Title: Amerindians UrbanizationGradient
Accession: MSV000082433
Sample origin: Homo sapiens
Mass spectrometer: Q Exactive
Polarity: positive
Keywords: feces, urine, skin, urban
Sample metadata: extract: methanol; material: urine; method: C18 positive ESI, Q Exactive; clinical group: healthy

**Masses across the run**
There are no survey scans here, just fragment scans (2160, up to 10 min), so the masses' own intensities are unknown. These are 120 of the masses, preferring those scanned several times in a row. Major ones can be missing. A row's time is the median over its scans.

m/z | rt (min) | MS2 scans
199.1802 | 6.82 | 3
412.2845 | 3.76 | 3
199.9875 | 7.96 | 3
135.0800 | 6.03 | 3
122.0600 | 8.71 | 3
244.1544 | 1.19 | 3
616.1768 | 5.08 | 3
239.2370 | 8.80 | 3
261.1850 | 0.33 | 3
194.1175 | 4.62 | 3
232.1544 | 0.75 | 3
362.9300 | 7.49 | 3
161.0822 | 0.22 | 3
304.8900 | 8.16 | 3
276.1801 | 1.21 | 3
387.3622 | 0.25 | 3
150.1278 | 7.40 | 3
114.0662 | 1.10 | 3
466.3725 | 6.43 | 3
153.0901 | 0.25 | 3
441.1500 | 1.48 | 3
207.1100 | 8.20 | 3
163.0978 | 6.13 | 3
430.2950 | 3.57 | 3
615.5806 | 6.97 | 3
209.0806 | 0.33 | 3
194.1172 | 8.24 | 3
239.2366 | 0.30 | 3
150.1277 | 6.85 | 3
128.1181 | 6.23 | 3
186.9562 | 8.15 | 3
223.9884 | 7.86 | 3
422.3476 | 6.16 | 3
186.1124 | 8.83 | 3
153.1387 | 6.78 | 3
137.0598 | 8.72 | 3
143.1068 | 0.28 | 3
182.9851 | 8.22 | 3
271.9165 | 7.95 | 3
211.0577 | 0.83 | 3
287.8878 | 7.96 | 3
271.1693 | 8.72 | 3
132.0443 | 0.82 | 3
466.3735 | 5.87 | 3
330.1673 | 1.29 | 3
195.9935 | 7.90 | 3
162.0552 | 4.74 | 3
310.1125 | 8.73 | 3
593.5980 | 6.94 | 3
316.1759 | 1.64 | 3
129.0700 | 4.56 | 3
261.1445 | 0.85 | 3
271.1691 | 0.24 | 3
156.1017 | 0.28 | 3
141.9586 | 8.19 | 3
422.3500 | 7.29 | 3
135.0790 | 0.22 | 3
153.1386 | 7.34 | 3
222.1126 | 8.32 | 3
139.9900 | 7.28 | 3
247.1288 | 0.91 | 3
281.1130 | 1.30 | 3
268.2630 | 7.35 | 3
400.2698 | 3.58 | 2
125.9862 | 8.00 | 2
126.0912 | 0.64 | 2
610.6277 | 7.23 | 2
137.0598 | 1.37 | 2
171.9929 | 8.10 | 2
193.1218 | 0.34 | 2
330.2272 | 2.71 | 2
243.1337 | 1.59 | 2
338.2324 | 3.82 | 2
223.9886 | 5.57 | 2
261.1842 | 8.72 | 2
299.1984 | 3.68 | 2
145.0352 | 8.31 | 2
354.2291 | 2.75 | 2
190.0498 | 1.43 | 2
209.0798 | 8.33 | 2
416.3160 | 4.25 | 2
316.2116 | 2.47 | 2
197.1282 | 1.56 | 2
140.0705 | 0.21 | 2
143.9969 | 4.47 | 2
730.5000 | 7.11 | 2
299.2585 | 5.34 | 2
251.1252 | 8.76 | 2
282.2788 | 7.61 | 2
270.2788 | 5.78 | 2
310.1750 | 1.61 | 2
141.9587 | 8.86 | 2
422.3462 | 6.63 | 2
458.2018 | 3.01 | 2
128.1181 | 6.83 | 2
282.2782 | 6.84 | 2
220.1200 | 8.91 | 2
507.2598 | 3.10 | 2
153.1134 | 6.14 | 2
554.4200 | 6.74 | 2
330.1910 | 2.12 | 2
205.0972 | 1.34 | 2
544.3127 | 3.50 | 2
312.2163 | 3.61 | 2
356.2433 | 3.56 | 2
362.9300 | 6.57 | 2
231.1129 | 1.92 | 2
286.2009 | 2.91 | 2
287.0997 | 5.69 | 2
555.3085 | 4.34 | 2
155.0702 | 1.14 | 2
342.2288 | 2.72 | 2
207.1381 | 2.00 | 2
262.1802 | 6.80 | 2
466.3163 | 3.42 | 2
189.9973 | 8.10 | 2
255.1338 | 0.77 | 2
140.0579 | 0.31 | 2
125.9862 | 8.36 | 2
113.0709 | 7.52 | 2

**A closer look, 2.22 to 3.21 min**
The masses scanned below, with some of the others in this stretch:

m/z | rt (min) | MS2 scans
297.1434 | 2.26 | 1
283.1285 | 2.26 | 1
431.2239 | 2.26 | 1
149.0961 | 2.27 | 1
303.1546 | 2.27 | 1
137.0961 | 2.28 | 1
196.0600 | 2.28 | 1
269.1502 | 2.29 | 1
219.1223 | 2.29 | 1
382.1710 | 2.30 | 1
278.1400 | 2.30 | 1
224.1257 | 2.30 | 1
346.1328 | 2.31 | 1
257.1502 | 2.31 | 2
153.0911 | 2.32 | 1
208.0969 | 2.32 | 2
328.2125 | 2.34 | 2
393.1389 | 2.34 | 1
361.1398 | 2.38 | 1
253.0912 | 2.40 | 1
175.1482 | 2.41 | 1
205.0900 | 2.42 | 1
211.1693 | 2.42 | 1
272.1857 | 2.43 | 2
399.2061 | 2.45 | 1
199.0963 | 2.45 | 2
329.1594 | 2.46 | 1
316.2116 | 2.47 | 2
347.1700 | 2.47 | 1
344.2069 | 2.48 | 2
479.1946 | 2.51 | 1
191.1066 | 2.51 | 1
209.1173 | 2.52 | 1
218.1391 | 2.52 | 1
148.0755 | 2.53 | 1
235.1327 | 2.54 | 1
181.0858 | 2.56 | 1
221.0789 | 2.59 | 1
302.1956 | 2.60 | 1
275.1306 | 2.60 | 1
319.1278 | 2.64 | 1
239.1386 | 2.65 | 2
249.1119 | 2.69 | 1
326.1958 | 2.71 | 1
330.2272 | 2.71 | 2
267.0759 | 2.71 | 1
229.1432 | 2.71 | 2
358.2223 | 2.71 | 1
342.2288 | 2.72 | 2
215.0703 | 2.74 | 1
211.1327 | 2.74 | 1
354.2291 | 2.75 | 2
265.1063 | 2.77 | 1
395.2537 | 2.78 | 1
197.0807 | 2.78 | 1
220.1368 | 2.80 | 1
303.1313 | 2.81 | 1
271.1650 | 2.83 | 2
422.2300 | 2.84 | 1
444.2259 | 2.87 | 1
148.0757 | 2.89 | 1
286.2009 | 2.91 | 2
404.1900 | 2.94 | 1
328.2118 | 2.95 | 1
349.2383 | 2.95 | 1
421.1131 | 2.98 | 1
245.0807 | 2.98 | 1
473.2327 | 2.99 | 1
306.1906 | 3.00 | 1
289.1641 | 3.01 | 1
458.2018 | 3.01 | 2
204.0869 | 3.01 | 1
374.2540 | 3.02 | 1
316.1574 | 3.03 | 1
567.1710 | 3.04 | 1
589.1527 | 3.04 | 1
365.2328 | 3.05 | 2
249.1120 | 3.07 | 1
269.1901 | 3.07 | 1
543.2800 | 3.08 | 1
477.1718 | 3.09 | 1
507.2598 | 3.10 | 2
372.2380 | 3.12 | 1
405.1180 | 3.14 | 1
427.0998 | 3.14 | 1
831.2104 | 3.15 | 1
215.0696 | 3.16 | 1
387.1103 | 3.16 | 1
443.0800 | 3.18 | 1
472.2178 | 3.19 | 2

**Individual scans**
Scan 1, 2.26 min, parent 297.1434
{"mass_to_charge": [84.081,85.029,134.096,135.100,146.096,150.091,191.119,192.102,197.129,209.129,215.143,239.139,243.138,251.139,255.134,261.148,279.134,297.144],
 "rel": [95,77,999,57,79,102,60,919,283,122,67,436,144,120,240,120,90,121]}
C14H21N2O5+; most likely C14H20N2O5 as [M+H]+. No structure assigned. Confidence 0.97. Class: Carboxylic acids and derivatives.
Ranked candidates for C14H20N2O5 [M+H]+:
  CC(=O)NC(CCCCn1cccc1C(=O)CO)C(=O)O (in silico) 11%
  CC(=O)NC(CCCCn1c(C=O)ccc1CO)C(=O)O (in silico) 3%
  not listed 86%
Fragment ions:
  m/z 297.144 C14H21N2O5+ precursor
  m/z 279.134 C14H19N2O4+ (H2O lost)
  m/z 255.134 C12H19N2O4+ (C2H2O lost)
  m/z 251.139 C13H19N2O3+ (CH2O2 lost)
  m/z 239.139 C12H19N2O3+ (C2H2O2 lost)
  m/z 209.129 C11H17N2O2+ (C3H4O3 lost)
  m/z 197.129 C10H17N2O2+
  m/z 192.102 C11H14NO2+
  m/z 191.119 C11H15N2O+
  m/z 150.091 C9H12NO+
  m/z 146.096 C10H12N+
  m/z 134.096 C9H12N+
  m/z 85.029 C4H5O2+
  m/z 84.081 C5H10N+

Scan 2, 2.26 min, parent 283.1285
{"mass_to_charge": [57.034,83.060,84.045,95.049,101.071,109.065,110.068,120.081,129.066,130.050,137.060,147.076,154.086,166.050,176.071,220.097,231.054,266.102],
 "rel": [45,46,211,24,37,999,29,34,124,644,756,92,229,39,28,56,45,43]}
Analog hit: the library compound | CC=CC=CC(=O)NC(CCC(N)=O)C(=O)O | [M+H]+ | delta +42.0106 | +C2H2O. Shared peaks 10, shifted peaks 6. Ion C13H19N2O5+, neutral C13H18N2O5. The link is tentative.
Fragment ions:
  m/z 266.102 C13H16NO5+ (NH3 lost)
  m/z 154.086 C8H12NO2+
  m/z 147.076 C5H11N2O3+
  m/z 137.060 C8H9O2+
  m/z 130.050 C5H8NO3+
  m/z 129.066 C5H9N2O2+
  m/z 109.065 C7H9O+
  m/z 101.071 C4H9N2O+
  m/z 95.049 C6H7O+
  m/z 84.045 C4H6NO+
  m/z 83.060 C4H7N2+
  m/z 57.034 C3H5O+

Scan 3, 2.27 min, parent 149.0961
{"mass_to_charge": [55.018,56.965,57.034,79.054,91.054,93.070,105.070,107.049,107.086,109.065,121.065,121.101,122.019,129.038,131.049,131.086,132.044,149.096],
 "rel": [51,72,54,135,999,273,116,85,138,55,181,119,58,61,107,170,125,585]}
Ion formula C10H13O+; adduct and structure open. Confidence 1.00.
Fragment ions:
  m/z 149.096 C10H13O+ precursor
  m/z 131.086 C10H11+ (H2O lost)
  m/z 121.101 C9H13+ (CO lost)
  m/z 121.065 C8H9O+ (C2H4 lost)
  m/z 109.065 C7H9O+ (C3H4 lost)
  m/z 107.086 C8H11+ (C2H2O lost)
  m/z 107.049 C7H7O+ (C3H6 lost)
  m/z 105.070 C8H9+ (C2H4O lost)
  m/z 93.070 C7H9+ (C3H4O lost)
  m/z 91.054 C7H7+ (C3H6O lost)
  m/z 79.054 C6H7+ (C4H6O lost)
  m/z 57.034 C3H5O+ (C7H8 lost)
  m/z 55.018 C3H3O+ (C7H10 lost)

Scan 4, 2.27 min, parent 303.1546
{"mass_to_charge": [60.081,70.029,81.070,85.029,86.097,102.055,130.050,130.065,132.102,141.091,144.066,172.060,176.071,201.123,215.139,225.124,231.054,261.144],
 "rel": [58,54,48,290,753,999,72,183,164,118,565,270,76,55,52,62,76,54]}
C13H23N2O6+; most likely C13H22N2O6 as [M+H]+. No structure assigned. Confidence 0.88. Class: Carboxylic acids and derivatives.
Fragment ions:
  m/z 261.144 C11H21N2O5+ (C2H2O lost)
  m/z 225.124 C11H17N2O3+ (C2H6O3 lost)
  m/z 215.139 C10H19N2O3+ (C3H4O3 lost)
  m/z 201.123 C9H17N2O3+
  m/z 176.071 C10H10NO2+
  m/z 172.060 C7H10NO4+
  m/z 144.066 C6H10NO3+
  m/z 141.091 C8H13O2+
  m/z 132.102 C6H14NO2+
  m/z 130.065 C9H8N+
  m/z 130.050 C5H8NO3+
  m/z 102.055 C4H8NO2+
  m/z 86.097 C5H12N+
  m/z 85.029 C4H5O2+
  m/z 81.070 C6H9+
  m/z 70.029 C3H4NO+
  m/z 60.081 C3H10N+

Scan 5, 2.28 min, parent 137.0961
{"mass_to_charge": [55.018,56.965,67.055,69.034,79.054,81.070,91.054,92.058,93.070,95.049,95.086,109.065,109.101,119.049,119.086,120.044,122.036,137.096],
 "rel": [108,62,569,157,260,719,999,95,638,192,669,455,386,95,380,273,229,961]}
Ion formula C9H13O+; adduct and structure open. Confidence 1.00.
Fragment ions:
  m/z 137.096 C9H13O+ precursor
  m/z 119.086 C9H11+ (H2O lost)
  m/z 109.101 C8H13+ (CO lost)
  m/z 109.065 C7H9O+ (C2H4 lost)
  m/z 95.086 C7H11+ (C2H2O lost)
  m/z 95.049 C6H7O+ (C3H6 lost)
  m/z 93.070 C7H9+ (C2H4O lost)
  m/z 91.054 C7H7+ (C2H6O lost)
  m/z 81.070 C6H9+ (C3H4O lost)
  m/z 79.054 C6H7+ (C3H6O lost)
  m/z 69.034 C4H5O+ (C5H8 lost)
  m/z 67.055 C5H7+ (C4H6O lost)
  m/z 55.018 C3H3O+ (C6H10 lost)

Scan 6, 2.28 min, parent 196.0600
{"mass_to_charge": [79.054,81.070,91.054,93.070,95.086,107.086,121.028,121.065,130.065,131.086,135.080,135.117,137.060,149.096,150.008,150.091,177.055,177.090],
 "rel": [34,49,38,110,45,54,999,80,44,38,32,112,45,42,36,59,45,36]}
Ion formula C9H10NO4+; adduct and structure open. Confidence 0.99.
Fragment ions:
  m/z 137.060 C8H9O2+ (CHNO2 lost)
  m/z 121.065 C8H9O+ (CHNO3 lost)
  m/z 121.028 C7H5O2+ (C2H5NO2 lost)
  m/z 93.070 C7H9+
  m/z 81.070 C6H9+

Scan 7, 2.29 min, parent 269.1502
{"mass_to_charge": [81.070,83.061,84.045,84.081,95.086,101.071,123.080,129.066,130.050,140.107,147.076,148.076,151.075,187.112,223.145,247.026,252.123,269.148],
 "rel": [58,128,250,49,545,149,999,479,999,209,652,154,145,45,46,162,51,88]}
C13H21N2O4+; most likely C13H20N2O4 as [M+H]+. No structure assigned. Confidence 0.74. Class: Carboxylic acids and derivatives.
Fragment ions:
  m/z 269.148 C13H21N2O4+ precursor
  m/z 252.123 C13H18NO4+ (NH3 lost)
  m/z 223.145 C12H19N2O2+ (CH2O2 lost)
  m/z 151.075 C9H11O2+
  m/z 148.076 C9H10NO+
  m/z 147.076 C5H11N2O3+
  m/z 140.107 C8H14NO+
  m/z 130.050 C5H8NO3+
  m/z 129.066 C5H9N2O2+
  m/z 123.080 C8H11O+
  m/z 101.071 C4H9N2O+
  m/z 95.086 C7H11+
  m/z 84.081 C5H10N+
  m/z 84.045 C4H6NO+
  m/z 83.061 C4H7N2+
  m/z 81.070 C6H9+

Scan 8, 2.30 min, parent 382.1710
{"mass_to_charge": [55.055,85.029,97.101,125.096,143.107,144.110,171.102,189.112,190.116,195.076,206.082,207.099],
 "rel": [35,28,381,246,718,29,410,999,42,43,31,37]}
C15H28NO10+; most likely C15H24O10 as [M+NH4]+. No structure assigned. Confidence 0.97.
Fragment ions:
  m/z 189.112 C9H17O4+
  m/z 171.102 C9H15O3+
  m/z 143.107 C8H15O2+
  m/z 125.096 C8H13O+
  m/z 97.101 C7H13+

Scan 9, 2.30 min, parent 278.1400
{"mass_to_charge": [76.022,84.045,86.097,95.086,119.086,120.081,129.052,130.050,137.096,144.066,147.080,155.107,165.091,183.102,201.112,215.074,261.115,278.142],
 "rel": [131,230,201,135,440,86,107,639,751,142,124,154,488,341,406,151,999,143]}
Ion formula C12H24NO4S+; adduct and structure open. Confidence 0.99.
Fragment ions:
  m/z 278.142 C12H24NO4S+ precursor
  m/z 261.115 C12H21O4S+ (NH3 lost)
  m/z 215.074 C10H15O3S+
  m/z 201.112 C10H17O4+ (C2H7NS lost)
  m/z 183.102 C10H15O3+
  m/z 165.091 C10H13O2+
  m/z 155.107 C9H15O2+
  m/z 147.080 C10H11O+
  m/z 137.096 C9H13O+
  m/z 119.086 C9H11+
  m/z 95.086 C7H11+

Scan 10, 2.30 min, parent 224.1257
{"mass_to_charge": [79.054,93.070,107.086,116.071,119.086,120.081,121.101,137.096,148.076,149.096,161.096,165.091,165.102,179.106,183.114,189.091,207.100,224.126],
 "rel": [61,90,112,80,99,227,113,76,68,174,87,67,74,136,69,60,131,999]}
Ion formula C10H19NNaO3+; adduct and structure open. Another ion of the same compound would help confirm this. Confidence 0.98.
Fragment ions:
  m/z 224.126 C10H19NNaO3+ precursor
  m/z 207.100 C10H16NaO3+ (NH3 lost)
  m/z 165.091 C10H13O2+
  m/z 149.096 C10H13O+
  m/z 137.096 C9H13O+
  m/z 121.101 C9H13+
  m/z 120.081 C8H10N+
  m/z 119.086 C9H11+
  m/z 116.071 C5H10NO2+
  m/z 107.086 C8H11+
  m/z 93.070 C7H9+
  m/z 79.054 C6H7+

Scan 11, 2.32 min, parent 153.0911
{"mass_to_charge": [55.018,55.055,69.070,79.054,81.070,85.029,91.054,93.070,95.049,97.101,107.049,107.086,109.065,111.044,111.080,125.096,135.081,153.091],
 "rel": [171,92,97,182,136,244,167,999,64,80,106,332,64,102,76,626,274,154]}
Ion formula C9H13O2+; adduct and structure open. Confidence 1.00.
Fragment ions:
  m/z 153.091 C9H13O2+ precursor
  m/z 135.081 C9H11O+ (H2O lost)
  m/z 125.096 C8H13O+ (CO lost)
  m/z 111.080 C7H11O+ (C2H2O lost)
  m/z 111.044 C6H7O2+ (C3H6 lost)
  m/z 109.065 C7H9O+ (C2H4O lost)
  m/z 107.086 C8H11+ (CH2O2 lost)
  m/z 107.049 C7H7O+ (C2H6O lost)
  m/z 97.101 C7H13+ (C2O2 lost)
  m/z 95.049 C6H7O+ (C3H6O lost)
  m/z 93.070 C7H9+ (C2H4O2 lost)
  m/z 91.054 C7H7+ (C2H6O2 lost)
  m/z 85.029 C4H5O2+ (C5H8 lost)
  m/z 81.070 C6H9+ (C3H4O2 lost)
  m/z 79.054 C6H7+ (C3H6O2 lost)
  m/z 69.070 C5H9+ (C4H4O2 lost)
  m/z 55.055 C4H7+ (C5H6O2 lost)
  m/z 55.018 C3H3O+ (C6H10O lost)

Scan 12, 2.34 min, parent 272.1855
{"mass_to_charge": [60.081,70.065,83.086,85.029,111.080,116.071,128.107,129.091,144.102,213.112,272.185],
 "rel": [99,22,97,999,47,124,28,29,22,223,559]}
[M+H]+ of CAR 7:1, C14H25NO4 (rule-based lipid annotation). The chain is known only by its carbons and double bonds.
Fragment ions:
  m/z 272.185 C14H26NO4+ precursor
  m/z 213.112 C11H17O4+ (C3H9N lost)
  m/z 116.071 C5H10NO2+
  m/z 111.080 C7H11O+
  m/z 85.029 C4H5O2+
  m/z 83.086 C6H11+
  m/z 60.081 C3H10N+

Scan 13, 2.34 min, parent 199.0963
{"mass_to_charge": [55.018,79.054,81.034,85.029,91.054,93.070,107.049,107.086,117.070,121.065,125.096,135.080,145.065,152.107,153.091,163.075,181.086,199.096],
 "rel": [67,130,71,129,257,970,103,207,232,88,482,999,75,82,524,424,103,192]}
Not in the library, but it fragments like Alyxialactone (CC1C(O)CC2C(CO)C(=O)OCC12) offset by -2.0157 = -H2. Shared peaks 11, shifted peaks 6. Formula C10H14O4, [M+H]+. The link is tentative.
Fragment ions:
  m/z 199.096 C10H15O4+ precursor
  m/z 181.086 C10H13O3+ (H2O lost)
  m/z 163.075 C10H11O2+ (2 H2O lost)
  m/z 153.091 C9H13O2+ (CH2O2 lost)
  m/z 145.065 C10H9O+ (3 H2O lost)
  m/z 135.080 C9H11O+ (CH2O2 + H2O lost)
  m/z 125.096 C8H13O+ (C2H2O3 lost)
  m/z 121.065 C8H9O+ (C2H6O3 lost)
  m/z 117.070 C9H9+
  m/z 107.086 C8H11+ (C2H4O4 lost)
  m/z 107.049 C7H7O+ (C3H8O3 lost)
  m/z 93.070 C7H9+
  m/z 91.054 C7H7+
  m/z 79.054 C6H7+

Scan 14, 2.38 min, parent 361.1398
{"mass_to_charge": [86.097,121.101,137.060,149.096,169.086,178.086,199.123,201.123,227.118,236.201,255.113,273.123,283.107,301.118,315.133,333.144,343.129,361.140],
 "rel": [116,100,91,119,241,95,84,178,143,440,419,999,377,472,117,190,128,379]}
C18H21N2O6+; most likely C18H20N2O6 as [M+H]+. No structure assigned. Confidence 0.92.
Ranked candidates for C18H20N2O6 [M+H]+:
  CC1=C(CCC(=O)O)C(=Cc2[nH]c(C=O)c(C)c2CCC(=O)O)NC1=O (in silico) 9%
  Cc1c(-c2[nH]c(C=O)c(CCC(=O)O)c2C)[nH]c(C=O)c1CCC(=O)O (in silico) 3%
  Cc1c(C=O)[nH]c(-c2[nH]c(C=O)c(C)c2CCC(=O)O)c1CCC(=O)O (in silico) 3%
  not listed 85%
Fragment ions:
  m/z 361.140 C18H21N2O6+ precursor
  m/z 343.129 C18H19N2O5+ (H2O lost)
  m/z 333.144 C17H21N2O5+ (CO lost)
  m/z 315.133 C17H19N2O4+ (CH2O2 lost)
  m/z 301.118 C16H17N2O4+ (C2H4O2 lost)
  m/z 283.107 C16H15N2O3+ (C2H6O3 lost)
  m/z 273.123 C15H17N2O3+ (C3H4O3 lost)
  m/z 255.113 C15H15N2O2+
  m/z 227.118 C14H15N2O+
  m/z 199.123 C13H15N2+
  m/z 178.086 C10H12NO2+
  m/z 169.086 C9H13O3+
  m/z 149.096 C10H13O+
  m/z 137.060 C8H9O2+
  m/z 121.101 C9H13+
  m/z 86.097 C5H12N+

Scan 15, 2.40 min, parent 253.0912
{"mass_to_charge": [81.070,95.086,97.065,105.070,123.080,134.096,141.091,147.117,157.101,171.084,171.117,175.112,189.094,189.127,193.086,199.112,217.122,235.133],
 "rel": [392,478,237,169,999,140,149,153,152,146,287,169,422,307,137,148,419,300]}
Low-mass fragments fit 171.117 C13H15+, 157.101 C12H13+, 147.117 C11H15+, 105.070 C8H9+, 97.065 C6H9O+, 95.086 C7H11+, 81.070 C6H9+.

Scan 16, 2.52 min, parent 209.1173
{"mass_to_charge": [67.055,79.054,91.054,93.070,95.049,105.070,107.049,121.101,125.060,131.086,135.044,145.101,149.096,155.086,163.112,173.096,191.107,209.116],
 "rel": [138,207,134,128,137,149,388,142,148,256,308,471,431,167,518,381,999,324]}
Level 3: related to the [M+H]+ ion of 8-[3-oxo-2-[(E)-pent-2-enyl]cyclopenten-1-yl]octanoic acid, CCC=CCC1=C(CCCCCCCC(=O)O)CCC1=O, with -C6H12 (-84.0939 Da). 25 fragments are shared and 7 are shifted. Likely C12H16O3, observed as [M+H]+. Treat the relationship as a lead only.
Fragment ions:
  m/z 209.116 C12H17O3+ precursor
  m/z 191.107 C12H15O2+ (H2O lost)
  m/z 173.096 C12H13O+ (2 H2O lost)
  m/z 163.112 C11H15O+ (CH2O2 lost)
  m/z 155.086 C12H11+ (3 H2O lost)
  m/z 149.096 C10H13O+ (C2H4O2 lost)
  m/z 145.101 C11H13+ (CH2O2 + H2O lost)
  m/z 135.044 C8H7O2+ (C4H10O lost)
  m/z 131.086 C10H11+ (C2H6O3 lost)
  m/z 121.101 C9H13+ (C3H4O3 lost)
  m/z 107.049 C7H7O+
  m/z 105.070 C8H9+
  m/z 95.049 C6H7O+
  m/z 93.070 C7H9+
  m/z 91.054 C7H7+
  m/z 79.054 C6H7+

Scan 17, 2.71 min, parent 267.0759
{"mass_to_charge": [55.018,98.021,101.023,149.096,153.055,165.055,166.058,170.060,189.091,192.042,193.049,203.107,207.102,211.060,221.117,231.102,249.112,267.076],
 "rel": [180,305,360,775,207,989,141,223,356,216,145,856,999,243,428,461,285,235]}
Low-mass fragments fit 101.023 C4H5O3+, 55.018 C3H3O+.

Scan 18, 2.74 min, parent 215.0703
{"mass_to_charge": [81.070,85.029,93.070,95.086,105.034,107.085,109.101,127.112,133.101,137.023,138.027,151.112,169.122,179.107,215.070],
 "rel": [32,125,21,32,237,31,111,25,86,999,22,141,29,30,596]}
[M+H]+ of C13H10O3; a weak lead is 2,4-Dihydroxybenzophenone, O=C(c1ccccc1)c1ccc(O)cc1O or something close to it. Confidence 0.67. Class: Benzene and substituted derivatives.
Ranked candidates for C13H10O3 [M+H]+:
  2,4-Dihydroxybenzophenone, O=C(c1ccccc1)c1ccc(O)cc1O 35%
  not listed 65%
Fragment ions:
  m/z 215.070 C13H11O3+ precursor
  m/z 137.023 C7H5O3+ (C6H6 lost)
  m/z 105.034 C7H5O+
  m/z 85.029 C4H5O2+

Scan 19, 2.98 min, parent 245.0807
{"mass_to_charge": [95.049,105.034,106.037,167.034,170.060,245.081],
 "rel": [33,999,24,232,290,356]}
Ion formula C14H13O4+; adduct and structure open. Confidence 1.00.
Fragment ions:
  m/z 245.081 C14H13O4+ precursor
  m/z 167.034 C8H7O4+ (C6H6 lost)
  m/z 105.034 C7H5O+

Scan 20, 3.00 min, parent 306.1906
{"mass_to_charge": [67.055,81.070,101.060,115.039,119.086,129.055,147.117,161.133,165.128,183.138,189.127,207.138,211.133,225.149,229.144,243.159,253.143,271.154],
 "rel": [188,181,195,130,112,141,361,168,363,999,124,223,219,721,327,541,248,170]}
C14H28NO6+; most likely C14H24O6 as [M+NH4]+. No structure assigned. Confidence 0.99.
Fragment ions:
  m/z 271.154 C14H23O5+ (H2O + NH3 lost)
  m/z 253.143 C14H21O4+ (2 H2O + NH3 lost)
  m/z 243.159 C13H23O4+ (CH5NO2 lost)
  m/z 229.144 C12H21O4+ (C2H7NO2 lost)
  m/z 225.149 C13H21O3+
  m/z 211.133 C12H19O3+
  m/z 207.138 C13H19O2+
  m/z 189.127 C13H17O+
  m/z 183.138 C11H19O2+
  m/z 165.128 C11H17O+
  m/z 161.133 C12H17+
  m/z 147.117 C11H15+
  m/z 129.055 C6H9O3+
  m/z 119.086 C9H11+
  m/z 115.039 C5H7O3+
  m/z 101.060 C5H9O2+
  m/z 81.070 C6H9+
  m/z 67.055 C5H7+

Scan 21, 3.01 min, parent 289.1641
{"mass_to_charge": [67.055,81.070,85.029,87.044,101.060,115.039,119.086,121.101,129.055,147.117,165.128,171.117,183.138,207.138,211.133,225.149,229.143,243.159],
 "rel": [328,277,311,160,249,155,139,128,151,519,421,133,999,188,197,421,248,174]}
Comes out with scan 20, and the two masses fit one molecule, C14H24O6, as [M+NH4]+ there and [M+H]+ here. The ion is then C14H25O6+.
Fragment ions:
  m/z 243.159 C13H23O4+ (CH2O2 lost)
  m/z 229.143 C12H21O4+ (C2H4O2 lost)
  m/z 225.149 C13H21O3+ (CH2O2 + H2O lost)
  m/z 211.133 C12H19O3+ (C2H6O3 lost)
  m/z 207.138 C13H19O2+
  m/z 183.138 C11H19O2+
  m/z 171.117 C13H15+
  m/z 165.128 C11H17O+
  m/z 147.117 C11H15+
  m/z 129.055 C6H9O3+
  m/z 121.101 C9H13+
  m/z 119.086 C9H11+
  m/z 115.039 C5H7O3+
  m/z 101.060 C5H9O2+
  m/z 87.044 C4H7O2+
  m/z 85.029 C4H5O2+
  m/z 81.070 C6H9+
  m/z 67.055 C5H7+

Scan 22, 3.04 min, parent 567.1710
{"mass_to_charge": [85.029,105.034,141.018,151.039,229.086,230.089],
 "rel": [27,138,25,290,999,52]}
Ion formula C26H31O14+; adduct and structure open. Confidence 1.00.
Fragment ions:
  m/z 229.086 C14H13O3+
  m/z 151.039 C8H7O3+
  m/z 105.034 C7H5O+

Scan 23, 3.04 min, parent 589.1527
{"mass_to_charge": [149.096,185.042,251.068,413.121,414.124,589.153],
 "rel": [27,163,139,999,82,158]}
C26H30NaO14+; most likely C26H30O14 as [M+Na]+. No structure assigned. Confidence 0.99.
Fragment ions:
  m/z 589.153 C26H30NaO14+ precursor
  m/z 413.121 C20H22NaO8+
  m/z 251.068 C14H12NaO3+
  m/z 185.042 C6H10NaO5+

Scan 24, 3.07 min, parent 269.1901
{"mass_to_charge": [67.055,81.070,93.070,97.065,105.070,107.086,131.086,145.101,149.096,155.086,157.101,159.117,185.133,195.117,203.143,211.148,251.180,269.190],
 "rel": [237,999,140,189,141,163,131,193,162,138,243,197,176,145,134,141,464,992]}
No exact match. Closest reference: Dehydroepiandrosterone, CC12CCC3C(CC=C4CC(O)CCC43C)C1CCC2=O ([M+H-H2O]+ 271.2056), shifted by -2.0157 (-H2). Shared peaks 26, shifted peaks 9. That gives C19H25O+. The scaffold is a hypothesis.
Fragment ions:
  m/z 269.190 C19H25O+ precursor
  m/z 251.180 C19H23+ (H2O lost)
  m/z 211.148 C16H19+ (C3H6O lost)
  m/z 195.117 C15H15+ (C4H10O lost)
  m/z 185.133 C14H17+ (C5H8O lost)
  m/z 159.117 C12H15+
  m/z 157.101 C12H13+
  m/z 155.086 C12H11+
  m/z 145.101 C11H13+
  m/z 131.086 C10H11+
  m/z 107.086 C8H11+
  m/z 105.070 C8H9+
  m/z 97.065 C6H9O+
  m/z 93.070 C7H9+
  m/z 81.070 C6H9+
  m/z 67.055 C5H7+

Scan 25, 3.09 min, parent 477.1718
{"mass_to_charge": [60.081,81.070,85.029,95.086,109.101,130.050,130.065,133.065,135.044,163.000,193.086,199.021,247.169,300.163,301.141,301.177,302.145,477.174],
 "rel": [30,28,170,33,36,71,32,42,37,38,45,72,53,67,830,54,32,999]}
C22H30NaO10+; most likely C22H30O10 as [M+Na]+. No structure assigned. Confidence 0.94.
Fragment ions:
  m/z 477.174 C22H30NaO10+ precursor
  m/z 301.177 C17H26NaO3+
  m/z 301.141 C16H22NaO4+
  m/z 247.169 C16H23O2+
  m/z 199.021 C6H8NaO6+
  m/z 193.086 C11H13O3+
  m/z 163.000 C6H4NaO4+
  m/z 135.044 C8H7O2+
  m/z 133.065 C9H9O+
  m/z 109.101 C8H13+
  m/z 85.029 C4H5O2+

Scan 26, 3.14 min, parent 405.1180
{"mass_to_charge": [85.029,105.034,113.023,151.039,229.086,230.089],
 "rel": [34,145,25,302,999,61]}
C20H21O9+; most likely C20H20O9 as [M+H]+. No structure assigned. Confidence 0.99.
Ranked candidates for C20H20O9 [M+H]+:
  COc1ccc(C(=O)c2ccccc2)c(OC2OC(C(=O)O)C(O)C(O)C2O)c1 (in silico) 20%
  not listed 80%
Fragment ions:
  m/z 229.086 C14H13O3+
  m/z 151.039 C8H7O3+
  m/z 105.034 C7H5O+

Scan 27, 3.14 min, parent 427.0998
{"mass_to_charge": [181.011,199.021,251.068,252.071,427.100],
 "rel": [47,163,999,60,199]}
Appears at about the same time as scan 26, and the two masses fit one molecule, C20H20O9, as [M+H]+ there and [M+Na]+ here. [M+Na]+ of C20H20O9; a weak lead is Resveratrol-3-O-glucuronide, O=C(O)C1OC(Oc2cc(O)cc(C=Cc3ccc(O)cc3)c2)C(O)C(O)C1O or something close to it. Confidence 0.52.
Fragment ions:
  m/z 427.100 C20H20NaO9+ precursor
  m/z 251.068 C14H12NaO3+
  m/z 199.021 C6H8NaO6+
  m/z 181.011 C6H6NaO5+

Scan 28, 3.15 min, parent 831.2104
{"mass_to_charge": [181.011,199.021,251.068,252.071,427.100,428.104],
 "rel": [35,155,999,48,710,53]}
Comes out with scan 27, and together they fit one molecule, C20H20O9, as [M+Na]+ there and [2M+Na]+ here. So this ion is probably C40H40NaO18+.
Fragment ions:
  m/z 427.100 C20H20NaO9+
  m/z 251.068 C14H12NaO3+
  m/z 199.021 C6H8NaO6+

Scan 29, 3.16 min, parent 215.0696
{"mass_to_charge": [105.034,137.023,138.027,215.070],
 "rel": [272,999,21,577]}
[M+H]+ of C13H10O3; probably 2,4-Dihydroxybenzophenone, O=C(c1ccccc1)c1ccc(O)cc1O or a near isomer. Confidence 0.70. Class: Benzene and substituted derivatives.
Ranked candidates for C13H10O3 [M+H]+:
  2,4-Dihydroxybenzophenone, O=C(c1ccccc1)c1ccc(O)cc1O 37%
  not listed 63%
Fragment ions:
  m/z 215.070 C13H11O3+ precursor
  m/z 137.023 C7H5O3+ (C6H6 lost)
  m/z 105.034 C7H5O+

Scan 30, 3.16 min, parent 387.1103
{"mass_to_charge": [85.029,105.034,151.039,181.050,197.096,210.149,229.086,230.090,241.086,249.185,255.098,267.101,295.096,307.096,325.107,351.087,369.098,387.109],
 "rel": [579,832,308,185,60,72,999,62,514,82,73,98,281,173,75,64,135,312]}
Low-mass fragments fit 85.029 C4H5O2+. Formula candidates: C20H20ClN2O4+, score 0.21; C19H20N2O5P+, score 0.08.

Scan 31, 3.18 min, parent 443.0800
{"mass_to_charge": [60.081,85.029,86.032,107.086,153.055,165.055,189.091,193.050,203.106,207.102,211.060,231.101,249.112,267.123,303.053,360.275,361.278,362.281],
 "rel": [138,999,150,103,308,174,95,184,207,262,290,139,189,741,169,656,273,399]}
Low-mass fragments fit 153.055 C8H9O3+, 107.086 C8H11+, 85.029 C4H5O2+, 60.081 C3H10N+.

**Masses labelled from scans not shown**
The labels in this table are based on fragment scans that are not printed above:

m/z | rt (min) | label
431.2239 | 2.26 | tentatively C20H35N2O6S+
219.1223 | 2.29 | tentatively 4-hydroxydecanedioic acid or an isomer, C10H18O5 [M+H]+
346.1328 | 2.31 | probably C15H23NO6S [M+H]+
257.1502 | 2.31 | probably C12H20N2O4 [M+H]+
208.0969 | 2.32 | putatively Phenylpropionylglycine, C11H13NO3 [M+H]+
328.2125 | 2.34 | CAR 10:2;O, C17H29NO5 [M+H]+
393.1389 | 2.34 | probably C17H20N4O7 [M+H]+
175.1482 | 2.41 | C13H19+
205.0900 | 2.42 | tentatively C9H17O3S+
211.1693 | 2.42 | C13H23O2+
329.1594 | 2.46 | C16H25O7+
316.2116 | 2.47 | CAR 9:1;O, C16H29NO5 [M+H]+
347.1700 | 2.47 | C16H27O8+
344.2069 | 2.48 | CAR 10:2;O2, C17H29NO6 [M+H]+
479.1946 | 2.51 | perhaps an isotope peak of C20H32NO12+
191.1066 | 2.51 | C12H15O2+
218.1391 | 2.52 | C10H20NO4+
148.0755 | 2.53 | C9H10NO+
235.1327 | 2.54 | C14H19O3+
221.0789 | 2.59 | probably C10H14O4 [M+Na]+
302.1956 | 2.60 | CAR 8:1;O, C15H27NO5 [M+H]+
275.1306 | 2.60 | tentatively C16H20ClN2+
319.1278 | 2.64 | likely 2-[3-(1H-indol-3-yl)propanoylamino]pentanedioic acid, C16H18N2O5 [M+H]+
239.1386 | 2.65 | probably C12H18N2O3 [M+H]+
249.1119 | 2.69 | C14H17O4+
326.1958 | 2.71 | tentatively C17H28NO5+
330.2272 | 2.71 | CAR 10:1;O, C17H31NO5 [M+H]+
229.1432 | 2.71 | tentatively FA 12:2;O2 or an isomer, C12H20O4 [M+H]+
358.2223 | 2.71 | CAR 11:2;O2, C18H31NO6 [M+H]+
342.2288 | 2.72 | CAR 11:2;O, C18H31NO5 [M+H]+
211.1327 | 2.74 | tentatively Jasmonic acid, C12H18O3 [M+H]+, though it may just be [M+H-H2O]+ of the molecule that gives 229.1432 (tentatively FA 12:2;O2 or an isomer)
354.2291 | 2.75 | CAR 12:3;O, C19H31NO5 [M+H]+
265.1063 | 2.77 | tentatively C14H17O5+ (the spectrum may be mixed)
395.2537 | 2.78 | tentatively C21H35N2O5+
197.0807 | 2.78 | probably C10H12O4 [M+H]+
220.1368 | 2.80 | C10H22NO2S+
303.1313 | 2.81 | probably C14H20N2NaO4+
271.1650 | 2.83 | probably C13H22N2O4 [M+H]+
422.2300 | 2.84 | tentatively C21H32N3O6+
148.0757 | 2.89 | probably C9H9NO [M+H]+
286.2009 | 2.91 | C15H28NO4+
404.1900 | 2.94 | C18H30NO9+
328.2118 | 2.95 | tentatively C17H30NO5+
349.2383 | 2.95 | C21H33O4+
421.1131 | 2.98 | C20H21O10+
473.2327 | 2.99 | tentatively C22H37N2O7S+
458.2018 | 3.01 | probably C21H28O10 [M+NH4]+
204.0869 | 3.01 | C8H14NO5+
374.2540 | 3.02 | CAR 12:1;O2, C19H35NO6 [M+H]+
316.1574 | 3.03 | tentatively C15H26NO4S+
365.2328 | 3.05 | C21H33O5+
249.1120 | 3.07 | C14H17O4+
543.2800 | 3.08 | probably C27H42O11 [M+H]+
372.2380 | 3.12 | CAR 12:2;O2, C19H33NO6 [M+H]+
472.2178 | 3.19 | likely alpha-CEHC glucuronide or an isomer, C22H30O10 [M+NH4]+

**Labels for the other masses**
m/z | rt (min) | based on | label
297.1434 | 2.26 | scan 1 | probably C14H20N2O5 [M+H]+
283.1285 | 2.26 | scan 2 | probably C13H18N2O5 [M+H]+
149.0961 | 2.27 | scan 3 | C10H13O+
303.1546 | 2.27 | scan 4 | probably C13H22N2O6 [M+H]+
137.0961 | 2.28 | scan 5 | C9H13O+
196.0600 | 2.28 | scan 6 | C9H10NO4+
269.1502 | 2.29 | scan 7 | probably C13H20N2O4 [M+H]+
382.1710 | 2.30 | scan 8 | probably C15H24O10 [M+NH4]+
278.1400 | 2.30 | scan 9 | C12H24NO4S+
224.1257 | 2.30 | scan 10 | probably C10H19NNaO3+
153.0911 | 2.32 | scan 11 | C9H13O2+
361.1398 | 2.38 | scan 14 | probably C18H20N2O6 [M+H]+
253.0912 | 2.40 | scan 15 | no label
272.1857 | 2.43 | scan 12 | CAR 7:1, C14H25NO4 [M+H]+
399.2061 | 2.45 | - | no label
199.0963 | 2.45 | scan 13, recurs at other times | probably C10H14O4 [M+H]+ (perhaps background, or a peak's tail)
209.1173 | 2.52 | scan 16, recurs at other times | probably C12H16O3 [M+H]+ (perhaps background, or a peak's tail)
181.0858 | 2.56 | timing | probably [M+H-H2O]+ of the molecule that gives 221.0789 (C10H14O4)
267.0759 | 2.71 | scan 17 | no label
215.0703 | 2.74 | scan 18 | tentatively 2,4-Dihydroxybenzophenone or an isomer, C13H10O3 [M+H]+, usually a lab contaminant
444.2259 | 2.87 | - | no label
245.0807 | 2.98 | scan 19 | C14H13O4+
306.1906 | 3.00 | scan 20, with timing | probably [M+NH4]+ of the molecule that gives 289.1641 (C14H24O6)
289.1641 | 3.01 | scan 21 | probably C14H24O6 [M+H]+
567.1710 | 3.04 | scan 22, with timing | probably [M+H]+ of the molecule that gives 589.1527 (C26H30O14)
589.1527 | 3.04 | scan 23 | probably C26H30O14 [M+Na]+
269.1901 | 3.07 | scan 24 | C19H25O+
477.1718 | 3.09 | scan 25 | probably C22H30O10 [M+Na]+
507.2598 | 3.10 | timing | probably [M+H-2H2O]+ of the molecule that gives 543.2800 (C27H42O11)
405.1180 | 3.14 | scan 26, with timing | probably [M+H]+ of the molecule that gives 427.0998 (tentatively Resveratrol-3-O-glucuronide or an isomer)
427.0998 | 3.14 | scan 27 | tentatively Resveratrol-3-O-glucuronide or an isomer, C20H20O9 [M+Na]+
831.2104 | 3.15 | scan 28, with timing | probably [2M+Na]+ of the molecule that gives 427.0998 (tentatively Resveratrol-3-O-glucuronide or an isomer)
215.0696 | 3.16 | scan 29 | likely 2,4-Dihydroxybenzophenone or an isomer, C13H10O3 [M+H]+, usually a lab contaminant
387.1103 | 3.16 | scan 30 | no label
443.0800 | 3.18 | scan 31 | no label

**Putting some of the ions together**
- At 2.59 min, 2 masses probably come from one molecule, C10H14O4: 221.0789 [M+Na]+ and 181.0858 [M+H-H2O]+.
- At 3.01 min, 2 masses probably come from one molecule, C14H24O6: 289.1641 [M+H]+ and 306.1906 [M+NH4]+.
- At 3.04 min, 2 masses probably come from one molecule, C26H30O14: 589.1527 [M+Na]+ and 567.1710 [M+H]+.
- At 3.08 min, 2 masses probably come from one molecule, C27H42O11: 543.2800 [M+H]+ and 507.2598 [M+H-2H2O]+.
- At 3.14 min, 3 masses probably come from one molecule, tentatively Resveratrol-3-O-glucuronide or an isomer (C20H20O9): 427.0998 [M+Na]+, 405.1180 [M+H]+ and 831.2104 [2M+Na]+.